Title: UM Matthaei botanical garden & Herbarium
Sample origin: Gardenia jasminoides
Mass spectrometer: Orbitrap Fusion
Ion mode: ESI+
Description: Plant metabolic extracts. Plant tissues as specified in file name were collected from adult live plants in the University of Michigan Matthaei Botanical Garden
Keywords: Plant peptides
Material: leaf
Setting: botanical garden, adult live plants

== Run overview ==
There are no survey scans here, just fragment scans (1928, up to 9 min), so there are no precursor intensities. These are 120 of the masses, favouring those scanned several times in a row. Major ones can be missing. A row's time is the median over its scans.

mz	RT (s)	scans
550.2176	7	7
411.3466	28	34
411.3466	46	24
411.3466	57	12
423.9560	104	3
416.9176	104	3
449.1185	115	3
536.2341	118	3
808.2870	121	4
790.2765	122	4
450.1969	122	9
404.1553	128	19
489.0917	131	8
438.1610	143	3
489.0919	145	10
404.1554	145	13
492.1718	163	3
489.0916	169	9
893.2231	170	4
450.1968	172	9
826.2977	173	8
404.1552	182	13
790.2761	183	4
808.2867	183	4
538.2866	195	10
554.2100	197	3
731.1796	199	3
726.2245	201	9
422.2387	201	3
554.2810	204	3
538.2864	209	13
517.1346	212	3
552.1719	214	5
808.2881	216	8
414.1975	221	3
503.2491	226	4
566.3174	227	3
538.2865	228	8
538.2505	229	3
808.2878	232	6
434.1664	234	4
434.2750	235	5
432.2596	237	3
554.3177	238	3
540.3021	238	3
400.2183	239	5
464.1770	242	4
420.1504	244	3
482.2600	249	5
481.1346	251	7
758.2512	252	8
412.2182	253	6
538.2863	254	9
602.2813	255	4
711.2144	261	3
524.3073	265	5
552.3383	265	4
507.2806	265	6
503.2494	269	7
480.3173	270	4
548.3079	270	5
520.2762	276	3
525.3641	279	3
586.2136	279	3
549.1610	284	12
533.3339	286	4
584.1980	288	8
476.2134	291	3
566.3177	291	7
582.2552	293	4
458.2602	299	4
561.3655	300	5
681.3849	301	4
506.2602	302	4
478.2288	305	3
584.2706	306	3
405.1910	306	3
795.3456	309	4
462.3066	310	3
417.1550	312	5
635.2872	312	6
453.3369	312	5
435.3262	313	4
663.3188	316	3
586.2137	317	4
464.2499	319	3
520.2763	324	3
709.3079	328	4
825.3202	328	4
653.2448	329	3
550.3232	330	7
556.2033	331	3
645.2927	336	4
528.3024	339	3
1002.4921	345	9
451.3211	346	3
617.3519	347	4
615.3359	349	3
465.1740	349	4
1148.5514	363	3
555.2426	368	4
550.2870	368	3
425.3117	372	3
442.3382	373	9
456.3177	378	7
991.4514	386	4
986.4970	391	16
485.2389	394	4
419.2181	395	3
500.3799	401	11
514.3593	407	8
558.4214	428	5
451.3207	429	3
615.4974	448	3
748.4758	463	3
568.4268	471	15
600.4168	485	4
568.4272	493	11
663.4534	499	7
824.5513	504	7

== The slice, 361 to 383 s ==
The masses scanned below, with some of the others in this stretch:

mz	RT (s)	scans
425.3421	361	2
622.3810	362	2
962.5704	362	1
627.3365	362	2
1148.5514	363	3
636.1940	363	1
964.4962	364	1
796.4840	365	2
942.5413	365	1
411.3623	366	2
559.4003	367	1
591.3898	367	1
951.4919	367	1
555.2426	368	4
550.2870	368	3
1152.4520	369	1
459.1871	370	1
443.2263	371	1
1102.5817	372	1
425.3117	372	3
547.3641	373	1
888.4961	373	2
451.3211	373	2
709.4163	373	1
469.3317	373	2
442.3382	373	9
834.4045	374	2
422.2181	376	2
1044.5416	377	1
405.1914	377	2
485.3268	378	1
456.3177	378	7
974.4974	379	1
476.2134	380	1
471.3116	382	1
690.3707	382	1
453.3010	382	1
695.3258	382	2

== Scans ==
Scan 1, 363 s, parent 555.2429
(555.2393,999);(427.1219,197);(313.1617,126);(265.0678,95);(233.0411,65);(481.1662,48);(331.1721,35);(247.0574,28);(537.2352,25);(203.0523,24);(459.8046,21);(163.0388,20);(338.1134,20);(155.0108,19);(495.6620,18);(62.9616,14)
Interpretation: Ion formula probably C25H40NaO12+. A better scan would help confirm this.
Assigned peaks: 163.0388 C9H7O3+; 203.0523 C6H12NaO6+; 247.0574 C11H12NaO5+; 265.0678 C11H14NaO6+; 313.1617 C14H26NaO6+; 331.1721 C14H28NaO7+; 427.1219 C17H24NaO11+; 555.2393 C25H40NaO12+ (precursor)

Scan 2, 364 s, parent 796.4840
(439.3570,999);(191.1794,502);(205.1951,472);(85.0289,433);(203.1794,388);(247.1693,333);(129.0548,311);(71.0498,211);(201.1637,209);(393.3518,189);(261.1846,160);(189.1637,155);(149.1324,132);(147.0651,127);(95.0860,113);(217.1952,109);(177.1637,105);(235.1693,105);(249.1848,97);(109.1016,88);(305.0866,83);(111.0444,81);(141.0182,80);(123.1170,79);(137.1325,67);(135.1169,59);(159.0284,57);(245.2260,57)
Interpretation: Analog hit: Zingibroside R1 | CC1(C)CCC2(C(=O)O)CCC3(C)C(=CCC4C5(C)CCC(OC6OC(C(=O)O)C(O)C(O)C6OC6OC(CO)C(O)C(O)C6O)C(C)(C)C5CCC43C)C2C1 | [M+NH4]+ | delta -15.9949 | -O. Ion C42H70NO13+, neutral C42H66O13. Probably one oxygen fewer (a deoxy form); the site is not known. The formula is firmer than the structure.
Assigned peaks: 85.0289 C4H5O2+; 95.0860 C7H11+; 109.1016 C8H13+; 111.0444 C6H7O2+; 123.1170 C9H15+; 129.0548 C6H9O3+; 135.1169 C10H15+; 137.1325 C10H17+; 141.0182 C6H5O4+; 147.0651 C6H11O4+; 149.1324 C11H17+; 159.0284 C6H7O5+; 177.1637 C13H21+; 189.1637 C14H21+; 191.1794 C14H23+; 201.1637 C15H21+; 203.1794 C15H23+; 205.1951 C15H25+; 217.1952 C16H25+; 235.1693 C15H23O2+; 245.2260 C18H29+; 247.1693 C16H23O2+; 249.1848 C16H25O2+; 261.1846 C17H25O2+; 305.0866 C12H17O9+; 393.3518 C29H45+; 439.3570 C30H47O2+

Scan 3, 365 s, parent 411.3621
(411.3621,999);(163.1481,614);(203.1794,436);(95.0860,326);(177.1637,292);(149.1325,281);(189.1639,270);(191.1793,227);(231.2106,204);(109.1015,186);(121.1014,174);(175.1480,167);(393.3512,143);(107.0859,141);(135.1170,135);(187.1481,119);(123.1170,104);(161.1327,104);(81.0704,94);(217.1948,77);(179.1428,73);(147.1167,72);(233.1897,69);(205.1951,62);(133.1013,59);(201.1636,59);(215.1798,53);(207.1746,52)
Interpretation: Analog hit: Oleanolic acid | CC1(C)CCC2(C(=O)O)CCC3(C)C(=CCC4C5(C)CCC(O)C(C)(C)C5CCC43C)C2C1 | [M+H-H2O]+ | delta -27.9949 | -CO. Ion formula C29H47O+. The scaffold is a hypothesis.
Assigned peaks: 81.0704 C6H9+; 95.0860 C7H11+; 107.0859 C8H11+; 109.1015 C8H13+; 121.1014 C9H13+; 123.1170 C9H15+; 133.1013 C10H13+; 135.1170 C10H15+; 147.1167 C11H15+; 149.1325 C11H17+; 161.1327 C12H17+; 163.1481 C12H19+; 175.1480 C13H19+; 177.1637 C13H21+; 187.1481 C14H19+; 189.1639 C14H21+; 191.1793 C14H23+; 201.1636 C15H21+; 203.1794 C15H23+; 205.1951 C15H25+; 207.1746 C14H23O+; 215.1798 C16H23+; 217.1948 C16H25+; 231.2106 C17H27+; 233.1897 C16H25O+; 393.3512 C29H45+; 411.3621 C29H47O+ (precursor)

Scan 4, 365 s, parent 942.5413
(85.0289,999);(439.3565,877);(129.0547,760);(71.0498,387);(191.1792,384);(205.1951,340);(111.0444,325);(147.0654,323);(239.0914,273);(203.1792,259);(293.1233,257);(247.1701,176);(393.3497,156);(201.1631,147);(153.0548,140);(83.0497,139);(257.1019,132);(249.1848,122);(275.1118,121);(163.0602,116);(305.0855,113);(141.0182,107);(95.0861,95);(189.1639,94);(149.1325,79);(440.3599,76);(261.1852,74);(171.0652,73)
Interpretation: C48H80NO17+; most likely C48H76O17 as [M+NH4]+. No structure assigned.
Assigned peaks: 71.0498 C4H7O+; 83.0497 C5H7O+; 85.0289 C4H5O2+; 95.0861 C7H11+; 111.0444 C6H7O2+; 129.0547 C6H9O3+; 141.0182 C6H5O4+; 147.0654 C6H11O4+; 149.1325 C11H17+; 153.0548 C8H9O3+; 163.0602 C6H11O5+; 171.0652 C8H11O4+; 189.1639 C14H21+; 191.1792 C14H23+; 201.1631 C15H21+; 203.1792 C15H23+; 205.1951 C15H25+; 239.0914 C12H15O5+; 247.1701 C16H23O2+; 249.1848 C16H25O2+; 257.1019 C12H17O6+; 261.1852 C17H25O2+; 275.1118 C12H19O7+; 293.1233 C12H21O8+; 439.3565 C30H47O2+

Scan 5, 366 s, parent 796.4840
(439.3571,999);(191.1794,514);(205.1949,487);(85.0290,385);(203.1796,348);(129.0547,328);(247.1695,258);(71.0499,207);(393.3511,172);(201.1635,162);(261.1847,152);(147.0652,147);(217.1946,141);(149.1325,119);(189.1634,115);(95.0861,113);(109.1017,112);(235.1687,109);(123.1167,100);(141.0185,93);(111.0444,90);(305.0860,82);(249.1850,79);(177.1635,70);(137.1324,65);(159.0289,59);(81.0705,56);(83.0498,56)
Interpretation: C42H70NO13+; most likely C42H66O13 as [M+NH4]+. No structure assigned.
Structure candidates for C42H66O13 [M+NH4]+, most likely first: CC1OC(OC2C(OC3CCC4(C)C(CCC5(C)C4CC=C4C6CC(C)(C)CCC6(C(=O)O)CCC45C)C3(C)C)OC(C(=O)O)C(O)C2O)C(O)C(O)C1O (in silico): 8%; CC1OC(OC2C(O)C(OC3CCC4(C)C(CCC5(C)C4CC=C4C6CC(C)(C)CCC6(C(=O)O)CCC45C)C3(C)C)OC(C(=O)O)C2O)C(O)C(O)C1O: 6%; CC1OC(OC2C(C(=O)O)OC(OC3CCC4(C)C(CCC5(C)C4CC=C4C6CC(C)(C)CCC6(C(=O)O)CCC45C)C3(C)C)C(O)C2O)C(O)C(O)C1O: 3%; something else: 83%
Assigned peaks: 71.0499 C4H7O+; 81.0705 C6H9+; 83.0498 C5H7O+; 85.0290 C4H5O2+; 95.0861 C7H11+; 109.1017 C8H13+; 111.0444 C6H7O2+; 123.1167 C9H15+; 129.0547 C6H9O3+; 137.1324 C10H17+; 141.0185 C6H5O4+; 147.0652 C6H11O4+; 149.1325 C11H17+; 159.0289 C6H7O5+; 177.1635 C13H21+; 189.1634 C14H21+; 191.1794 C14H23+; 201.1635 C15H21+; 203.1796 C15H23+; 205.1949 C15H25+; 217.1946 C16H25+; 235.1687 C15H23O2+; 247.1695 C16H23O2+; 249.1850 C16H25O2+; 261.1847 C17H25O2+; 305.0860 C12H17O9+; 393.3511 C29H45+; 439.3571 C30H47O2+

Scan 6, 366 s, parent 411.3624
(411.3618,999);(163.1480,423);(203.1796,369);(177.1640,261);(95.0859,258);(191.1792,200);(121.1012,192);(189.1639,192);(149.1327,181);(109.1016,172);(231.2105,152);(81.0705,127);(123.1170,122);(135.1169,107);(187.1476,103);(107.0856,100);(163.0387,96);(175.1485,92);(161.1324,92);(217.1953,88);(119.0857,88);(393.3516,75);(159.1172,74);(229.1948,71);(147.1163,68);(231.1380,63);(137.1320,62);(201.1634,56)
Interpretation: Ion formula C29H47O+; adduct and structure open. Class: Prenol lipids.
Assigned peaks: 81.0705 C6H9+; 95.0859 C7H11+; 107.0856 C8H11+; 109.1016 C8H13+; 119.0857 C9H11+; 121.1012 C9H13+; 123.1170 C9H15+; 135.1169 C10H15+; 137.1320 C10H17+; 147.1163 C11H15+; 149.1327 C11H17+; 159.1172 C12H15+; 161.1324 C12H17+; 163.1480 C12H19+; 175.1485 C13H19+; 177.1640 C13H21+; 187.1476 C14H19+; 189.1639 C14H21+; 191.1792 C14H23+; 201.1634 C15H21+; 203.1796 C15H23+; 217.1953 C16H25+; 229.1948 C17H25+; 231.2105 C17H27+; 393.3516 C29H45+; 411.3618 C29H47O+ (precursor)

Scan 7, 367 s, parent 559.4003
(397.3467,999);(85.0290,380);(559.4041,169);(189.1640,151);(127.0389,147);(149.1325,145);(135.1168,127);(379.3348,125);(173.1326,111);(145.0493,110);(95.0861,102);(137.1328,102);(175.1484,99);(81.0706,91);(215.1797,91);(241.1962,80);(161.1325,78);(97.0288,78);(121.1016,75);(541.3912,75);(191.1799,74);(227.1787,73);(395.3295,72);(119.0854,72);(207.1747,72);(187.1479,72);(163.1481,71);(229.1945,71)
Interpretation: Ion formula C34H55O6+; adduct and structure open.
Assigned peaks: 81.0706 C6H9+; 85.0290 C4H5O2+; 95.0861 C7H11+; 97.0288 C5H5O2+; 119.0854 C9H11+; 121.1016 C9H13+; 127.0389 C6H7O3+; 135.1168 C10H15+; 137.1328 C10H17+; 145.0493 C6H9O4+; 149.1325 C11H17+; 161.1325 C12H17+; 163.1481 C12H19+; 173.1326 C13H17+; 175.1484 C13H19+; 187.1479 C14H19+; 189.1640 C14H21+; 191.1799 C14H23+; 207.1747 C14H23O+; 215.1797 C16H23+; 227.1787 C17H23+; 229.1945 C17H25+; 379.3348 C28H43+; 397.3467 C28H45O+; 559.4041 C34H55O6+ (precursor)

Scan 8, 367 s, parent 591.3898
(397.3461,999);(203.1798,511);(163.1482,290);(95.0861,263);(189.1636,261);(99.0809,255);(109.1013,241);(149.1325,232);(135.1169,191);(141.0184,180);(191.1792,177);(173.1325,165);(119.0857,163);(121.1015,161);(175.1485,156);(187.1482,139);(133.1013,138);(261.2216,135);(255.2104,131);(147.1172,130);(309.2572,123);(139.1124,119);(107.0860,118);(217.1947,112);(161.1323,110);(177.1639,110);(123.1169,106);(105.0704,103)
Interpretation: Ion formula C34H55O8+; adduct and structure open. Class: Steroids and steroid derivatives.
Assigned peaks: 95.0861 C7H11+; 99.0809 C6H11O+; 105.0704 C8H9+; 107.0860 C8H11+; 109.1013 C8H13+; 119.0857 C9H11+; 121.1015 C9H13+; 123.1169 C9H15+; 133.1013 C10H13+; 135.1169 C10H15+; 139.1124 C9H15O+; 141.0184 C6H5O4+; 147.1172 C11H15+; 149.1325 C11H17+; 161.1323 C12H17+; 163.1482 C12H19+; 173.1325 C13H17+; 175.1485 C13H19+; 177.1639 C13H21+; 187.1482 C14H19+; 189.1636 C14H21+; 191.1792 C14H23+; 203.1798 C15H23+; 217.1947 C16H25+; 255.2104 C19H27+; 261.2216 C18H29O+; 309.2572 C23H33+; 397.3461 C28H45O+

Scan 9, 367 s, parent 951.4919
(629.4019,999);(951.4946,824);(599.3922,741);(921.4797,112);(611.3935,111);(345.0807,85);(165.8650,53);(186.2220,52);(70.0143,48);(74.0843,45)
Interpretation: Ion formula probably C47H76NaO18+.
Assigned peaks: 345.0807 C14H17O10+; 599.3922 C34H56NaO7+; 629.4019 C35H58NaO8+; 921.4797 C46H74NaO17+; 951.4946 C47H76NaO18+ (precursor)

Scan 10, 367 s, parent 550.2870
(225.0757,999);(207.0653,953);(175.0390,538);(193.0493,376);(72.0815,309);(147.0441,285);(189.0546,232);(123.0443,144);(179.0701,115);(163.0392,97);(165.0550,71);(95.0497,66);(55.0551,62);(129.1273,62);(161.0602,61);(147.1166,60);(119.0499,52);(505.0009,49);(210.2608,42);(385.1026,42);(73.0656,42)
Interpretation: Ion formula C25H44NO12+; adduct and structure open.
Assigned peaks: 55.0551 C4H7+; 73.0656 C4H9O+; 95.0497 C6H7O+; 119.0499 C8H7O+; 123.0443 C7H7O2+; 129.1273 C8H17O+; 147.0441 C9H7O2+; 147.1166 C11H15+; 161.0602 C10H9O2+; 163.0392 C9H7O3+; 165.0550 C9H9O3+; 175.0390 C10H7O3+; 179.0701 C10H11O3+; 189.0546 C11H9O3+; 193.0493 C10H9O4+; 207.0653 C11H11O4+; 225.0757 C11H13O5+

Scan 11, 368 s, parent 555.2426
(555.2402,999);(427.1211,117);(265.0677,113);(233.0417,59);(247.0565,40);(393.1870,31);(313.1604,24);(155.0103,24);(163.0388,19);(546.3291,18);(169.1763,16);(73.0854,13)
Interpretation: C25H40NaO12+; most likely C25H40O12 as [M+Na]+. No structure assigned. Another ion of the same compound would help confirm this.
Assigned peaks: 163.0388 C9H7O3+; 233.0417 C10H10NaO5+; 265.0677 C11H14NaO6+; 427.1211 C17H24NaO11+; 555.2402 C25H40NaO12+ (precursor)

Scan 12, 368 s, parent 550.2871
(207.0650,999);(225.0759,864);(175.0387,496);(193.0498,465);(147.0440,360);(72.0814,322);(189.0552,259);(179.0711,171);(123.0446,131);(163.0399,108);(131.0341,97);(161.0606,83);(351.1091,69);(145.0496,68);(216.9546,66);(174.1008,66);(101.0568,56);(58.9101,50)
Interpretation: Appears at about the same time as scan 11, and the two masses fit one molecule, C25H40O12, as [M+Na]+ there and [M+NH4]+ here. The ion is then C25H44NO12+.
Assigned peaks: 123.0446 C7H7O2+; 131.0341 C5H7O4+; 145.0496 C6H9O4+; 147.0440 C9H7O2+; 161.0606 C10H9O2+; 163.0399 C9H7O3+; 175.0387 C10H7O3+; 179.0711 C10H11O3+; 189.0552 C11H9O3+; 193.0498 C10H9O4+; 207.0650 C11H11O4+; 225.0759 C11H13O5+

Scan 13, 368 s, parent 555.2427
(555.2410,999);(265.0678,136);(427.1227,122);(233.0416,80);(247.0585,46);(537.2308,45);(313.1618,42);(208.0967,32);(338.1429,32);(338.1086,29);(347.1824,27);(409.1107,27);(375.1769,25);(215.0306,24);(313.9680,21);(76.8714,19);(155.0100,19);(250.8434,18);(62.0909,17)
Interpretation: C25H40NaO12+; most likely C25H40O12 as [M+Na]+. No structure assigned. Another ion of the same compound would help confirm this.
Assigned peaks: 215.0306 C10H8NaO4+; 233.0416 C10H10NaO5+; 247.0585 C11H12NaO5+; 265.0678 C11H14NaO6+; 313.1618 C14H26NaO6+; 347.1824 C18H28NaO5+; 375.1769 C19H28NaO6+; 409.1107 C17H22NaO10+; 537.2308 C25H38NaO11+; 555.2410 C25H40NaO12+ (precursor)

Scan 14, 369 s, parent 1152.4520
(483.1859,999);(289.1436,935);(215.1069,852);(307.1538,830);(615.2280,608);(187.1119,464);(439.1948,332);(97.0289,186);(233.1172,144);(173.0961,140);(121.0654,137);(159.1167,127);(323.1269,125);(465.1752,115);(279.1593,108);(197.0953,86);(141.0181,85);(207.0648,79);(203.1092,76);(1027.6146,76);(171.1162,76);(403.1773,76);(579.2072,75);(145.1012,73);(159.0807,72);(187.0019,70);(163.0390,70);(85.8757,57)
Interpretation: Fragments with one fitting formula: 159.1167 C12H15+, 145.1012 C11H13+, 141.0181 C6H5O4+, 97.0289 C5H5O2+. No formula scored well. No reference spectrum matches.

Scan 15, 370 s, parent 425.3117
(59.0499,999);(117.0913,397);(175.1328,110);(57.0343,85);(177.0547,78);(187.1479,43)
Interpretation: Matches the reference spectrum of PPG (7). Formula C21H44O8, ion [M+H]+, structure CC(O)COC(C)COC(C)COC(C)COC(C)COC(C)COC(C)CO.
Assigned peaks: 57.0343 C3H5O+; 59.0499 C3H7O+; 117.0913 C6H13O2+; 175.1328 C9H19O3+

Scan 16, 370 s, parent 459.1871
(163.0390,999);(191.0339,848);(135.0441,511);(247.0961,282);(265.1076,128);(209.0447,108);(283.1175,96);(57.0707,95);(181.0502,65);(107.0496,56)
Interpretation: C21H31O11+; most likely C21H30O11 as [M+H]+. No structure assigned.
Assigned peaks: 57.0707 C4H9+; 107.0496 C7H7O+; 135.0441 C8H7O2+; 163.0390 C9H7O3+; 181.0502 C9H9O4+; 191.0339 C10H7O4+; 209.0447 C10H9O5+; 247.0961 C14H15O4+; 265.1076 C14H17O5+; 283.1175 C14H19O6+

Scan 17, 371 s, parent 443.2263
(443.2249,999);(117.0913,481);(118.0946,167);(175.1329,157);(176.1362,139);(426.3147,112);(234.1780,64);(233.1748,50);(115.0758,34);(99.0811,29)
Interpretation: Fragments with one fitting formula: 117.0913 C6H13O2+, 115.0758 C6H11O2+. No formula scored well. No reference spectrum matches.

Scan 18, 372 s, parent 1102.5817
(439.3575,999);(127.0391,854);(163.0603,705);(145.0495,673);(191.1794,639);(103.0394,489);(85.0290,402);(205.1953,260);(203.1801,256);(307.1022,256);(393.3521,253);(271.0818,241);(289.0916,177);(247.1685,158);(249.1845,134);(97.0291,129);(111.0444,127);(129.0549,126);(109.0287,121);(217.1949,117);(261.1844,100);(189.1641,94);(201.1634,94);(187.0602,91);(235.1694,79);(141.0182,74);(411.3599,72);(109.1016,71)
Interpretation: C54H88NO22+; most likely C54H84O22 as [M+NH4]+. No structure assigned.
Structure candidates for C54H84O22 [M+NH4]+, most likely first: CC1=C(O)C(=O)CC(OC2CC(C)(C)CC3C4=CCC5C6(C)CCC(OC7OC(C(=O)O)C(O)C(O)C7OC7OC(CO)C(O)C(O)C7OC7OC(CO)C(O)C(O)C7O)C(C)(CO)C6CCC5(C)C4(C)CCC23C)O1: 21%; ciwujianoside D2, C=C1CCC2(C(=O)OC3OC(COC4OC(COC(C)=O)C(OC5OC(C)C(O)C(O)C5O)C(O)C4O)C(O)C(O)C3O)CCC3(C)C(=CCC4C5(C)CCC(OC6OCC(O)C(O)C6O)C(C)(C)C5CCC43C)C2C1: 9%; CC=C(C)C(=O)OC1C(OC(C)=O)C2(CO)C(O)CC3(C)C(=CCC4C5(C)CCC(OC6OC(C(=O)O)C(OC7OC(CO)C(O)C(O)C7O)C(O)C6OC6OCC(O)C(O)C6O)C(C)(C)C5CCC43C)C2CC1(C)C: 9%; CC(=O)OCC12C(OC(C)=O)CC(C)(C)CC1C1=CCC3C4(C)CCC(OC5OC(C(=O)O)C(O)C(O)C5OC5OC(CO)C(O)C(O)C5OC5OC(C)C(O)C(O)C5O)C(C)(C)C4CCC3(C)C1(C)CC2OC(C)=O: 4%; Aesculioside IIj, CC=C(C)C(=O)OC1C(OC(C)=O)C2(CO)C(O)CC3(C)C(=CCC4C5(C)CCC(OC6OC(C(=O)O)C(O)C(OC7OC(CO)C(O)C7O)C6OC6OC(CO)C(O)C(O)C6O)C(C)(C)C5CCC43C)C2CC1(C)C: 4%; something else: 53%
Assigned peaks: 85.0290 C4H5O2+; 97.0291 C5H5O2+; 103.0394 C4H7O3+; 109.0287 C6H5O2+; 109.1016 C8H13+; 111.0444 C6H7O2+; 127.0391 C6H7O3+; 129.0549 C6H9O3+; 141.0182 C6H5O4+; 145.0495 C6H9O4+; 163.0603 C6H11O5+; 187.0602 C8H11O5+; 189.1641 C14H21+; 191.1794 C14H23+; 201.1634 C15H21+; 203.1801 C15H23+; 205.1953 C15H25+; 217.1949 C16H25+; 235.1694 C15H23O2+; 247.1685 C16H23O2+; 249.1845 C16H25O2+; 261.1844 C17H25O2+; 271.0818 C12H15O7+; 289.0916 C12H17O8+; 307.1022 C12H19O9+; 393.3521 C29H45+; 439.3575 C30H47O2+

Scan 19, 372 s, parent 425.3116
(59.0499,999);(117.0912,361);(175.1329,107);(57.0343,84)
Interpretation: PPG (7), C21H44O8, [M+H]+, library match (level 2). SMILES CC(O)COC(C)COC(C)COC(C)COC(C)COC(C)COC(C)CO.
Assigned peaks: 57.0343 C3H5O+; 59.0499 C3H7O+; 117.0912 C6H13O2+; 175.1329 C9H19O3+

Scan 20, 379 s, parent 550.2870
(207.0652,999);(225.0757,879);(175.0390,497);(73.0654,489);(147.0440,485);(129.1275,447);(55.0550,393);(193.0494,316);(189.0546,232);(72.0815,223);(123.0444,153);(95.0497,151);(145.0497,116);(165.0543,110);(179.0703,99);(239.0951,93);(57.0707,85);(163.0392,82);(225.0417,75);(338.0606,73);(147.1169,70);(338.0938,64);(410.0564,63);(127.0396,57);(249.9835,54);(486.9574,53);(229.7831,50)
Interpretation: Elutes with scan 11, and the two masses fit one molecule, C25H40O12, as [M+Na]+ there and [M+NH4]+ here. The ion is then C25H44NO12+.
Assigned peaks: 55.0550 C4H7+; 57.0707 C4H9+; 73.0654 C4H9O+; 95.0497 C6H7O+; 123.0444 C7H7O2+; 127.0396 C6H7O3+; 129.1275 C8H17O+; 145.0497 C6H9O4+; 147.0440 C9H7O2+; 147.1169 C11H15+; 163.0392 C9H7O3+; 165.0543 C9H9O3+; 175.0390 C10H7O3+; 179.0703 C10H11O3+; 189.0546 C11H9O3+; 193.0494 C10H9O4+; 207.0652 C11H11O4+; 225.0757 C11H13O5+; 249.9835 C6H4NO10+

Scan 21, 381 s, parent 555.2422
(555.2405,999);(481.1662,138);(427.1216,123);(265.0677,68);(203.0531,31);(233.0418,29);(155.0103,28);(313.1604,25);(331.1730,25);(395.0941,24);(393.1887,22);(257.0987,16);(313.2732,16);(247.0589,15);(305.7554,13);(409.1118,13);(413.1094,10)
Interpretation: C25H40NaO12+; most likely C25H40O12 as [M+Na]+. No structure assigned. Class: Prenol lipids. Another ion of the same compound would help confirm this.
Assigned peaks: 203.0531 C6H12NaO6+; 233.0418 C10H10NaO5+; 257.0987 C10H18NaO6+; 265.0677 C11H14NaO6+; 313.2732 C19H37O3+; 331.1730 C14H28NaO7+; 393.1887 C19H30NaO7+; 395.0941 C16H20NaO10+; 409.1118 C17H22NaO10+; 427.1216 C17H24NaO11+; 555.2405 C25H40NaO12+ (precursor)

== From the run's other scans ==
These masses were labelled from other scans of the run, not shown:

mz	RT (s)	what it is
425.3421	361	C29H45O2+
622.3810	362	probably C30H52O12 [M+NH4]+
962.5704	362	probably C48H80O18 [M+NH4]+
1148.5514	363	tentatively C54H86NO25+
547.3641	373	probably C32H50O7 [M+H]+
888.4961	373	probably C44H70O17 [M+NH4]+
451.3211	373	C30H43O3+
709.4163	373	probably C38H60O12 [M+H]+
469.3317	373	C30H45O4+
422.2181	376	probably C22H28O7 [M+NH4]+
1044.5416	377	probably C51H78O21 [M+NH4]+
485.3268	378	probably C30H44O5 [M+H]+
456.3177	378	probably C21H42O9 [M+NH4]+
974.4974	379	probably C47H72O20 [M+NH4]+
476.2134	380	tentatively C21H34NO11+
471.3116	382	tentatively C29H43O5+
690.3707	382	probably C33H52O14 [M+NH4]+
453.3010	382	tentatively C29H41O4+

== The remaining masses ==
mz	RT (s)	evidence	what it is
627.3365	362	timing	probably [M+Na]+ of the molecule that gives 622.3810 (C30H52O12)
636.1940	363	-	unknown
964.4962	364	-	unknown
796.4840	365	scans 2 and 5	probably C42H66O13 [M+NH4]+
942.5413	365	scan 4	probably C48H76O17 [M+NH4]+
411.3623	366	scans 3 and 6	C29H47O+
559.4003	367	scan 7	C34H55O6+
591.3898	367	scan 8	C34H55O8+
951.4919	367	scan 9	tentatively C47H76NaO18+
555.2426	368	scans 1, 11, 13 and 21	probably C25H40O12 [M+Na]+
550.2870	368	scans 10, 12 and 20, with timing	probably [M+NH4]+ of the molecule that gives 555.2426 (C25H40O12)
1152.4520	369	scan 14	unknown
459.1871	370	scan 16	probably C21H30O11 [M+H]+
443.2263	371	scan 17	unknown
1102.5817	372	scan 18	probably C54H84O22 [M+NH4]+
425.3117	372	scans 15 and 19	putatively PPG (7), C21H44O8 [M+H]+, usually a lab contaminant
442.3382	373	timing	probably [M+NH4]+ of the molecule that gives 425.3117 (putatively PPG (7)), usually a lab contaminant
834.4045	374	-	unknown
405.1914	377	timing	probably [M+H]+ of the molecule that gives 422.2181 (C22H28O7)
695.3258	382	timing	probably [M+Na]+ of the molecule that gives 690.3707 (C33H52O14)

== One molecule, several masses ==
- At 362 s, 2 masses probably come from one molecule, C30H52O12: 622.3810 [M+NH4]+ and 627.3365 [M+Na]+.
- At 368 s, 2 masses probably come from one molecule, C25H40O12: 555.2426 [M+Na]+ and 550.2870 [M+NH4]+.
- At 372 s, 2 masses probably come from one molecule, putatively PPG (7) (C21H44O8), usually a lab contaminant: 425.3117 [M+H]+ and 442.3382 [M+NH4]+.
- At 376 s, 2 masses probably come from one molecule, C22H28O7: 422.2181 [M+NH4]+ and 405.1914 [M+H]+.
- At 382 s, 2 masses probably come from one molecule, C33H52O14: 690.3707 [M+NH4]+ and 695.3258 [M+Na]+.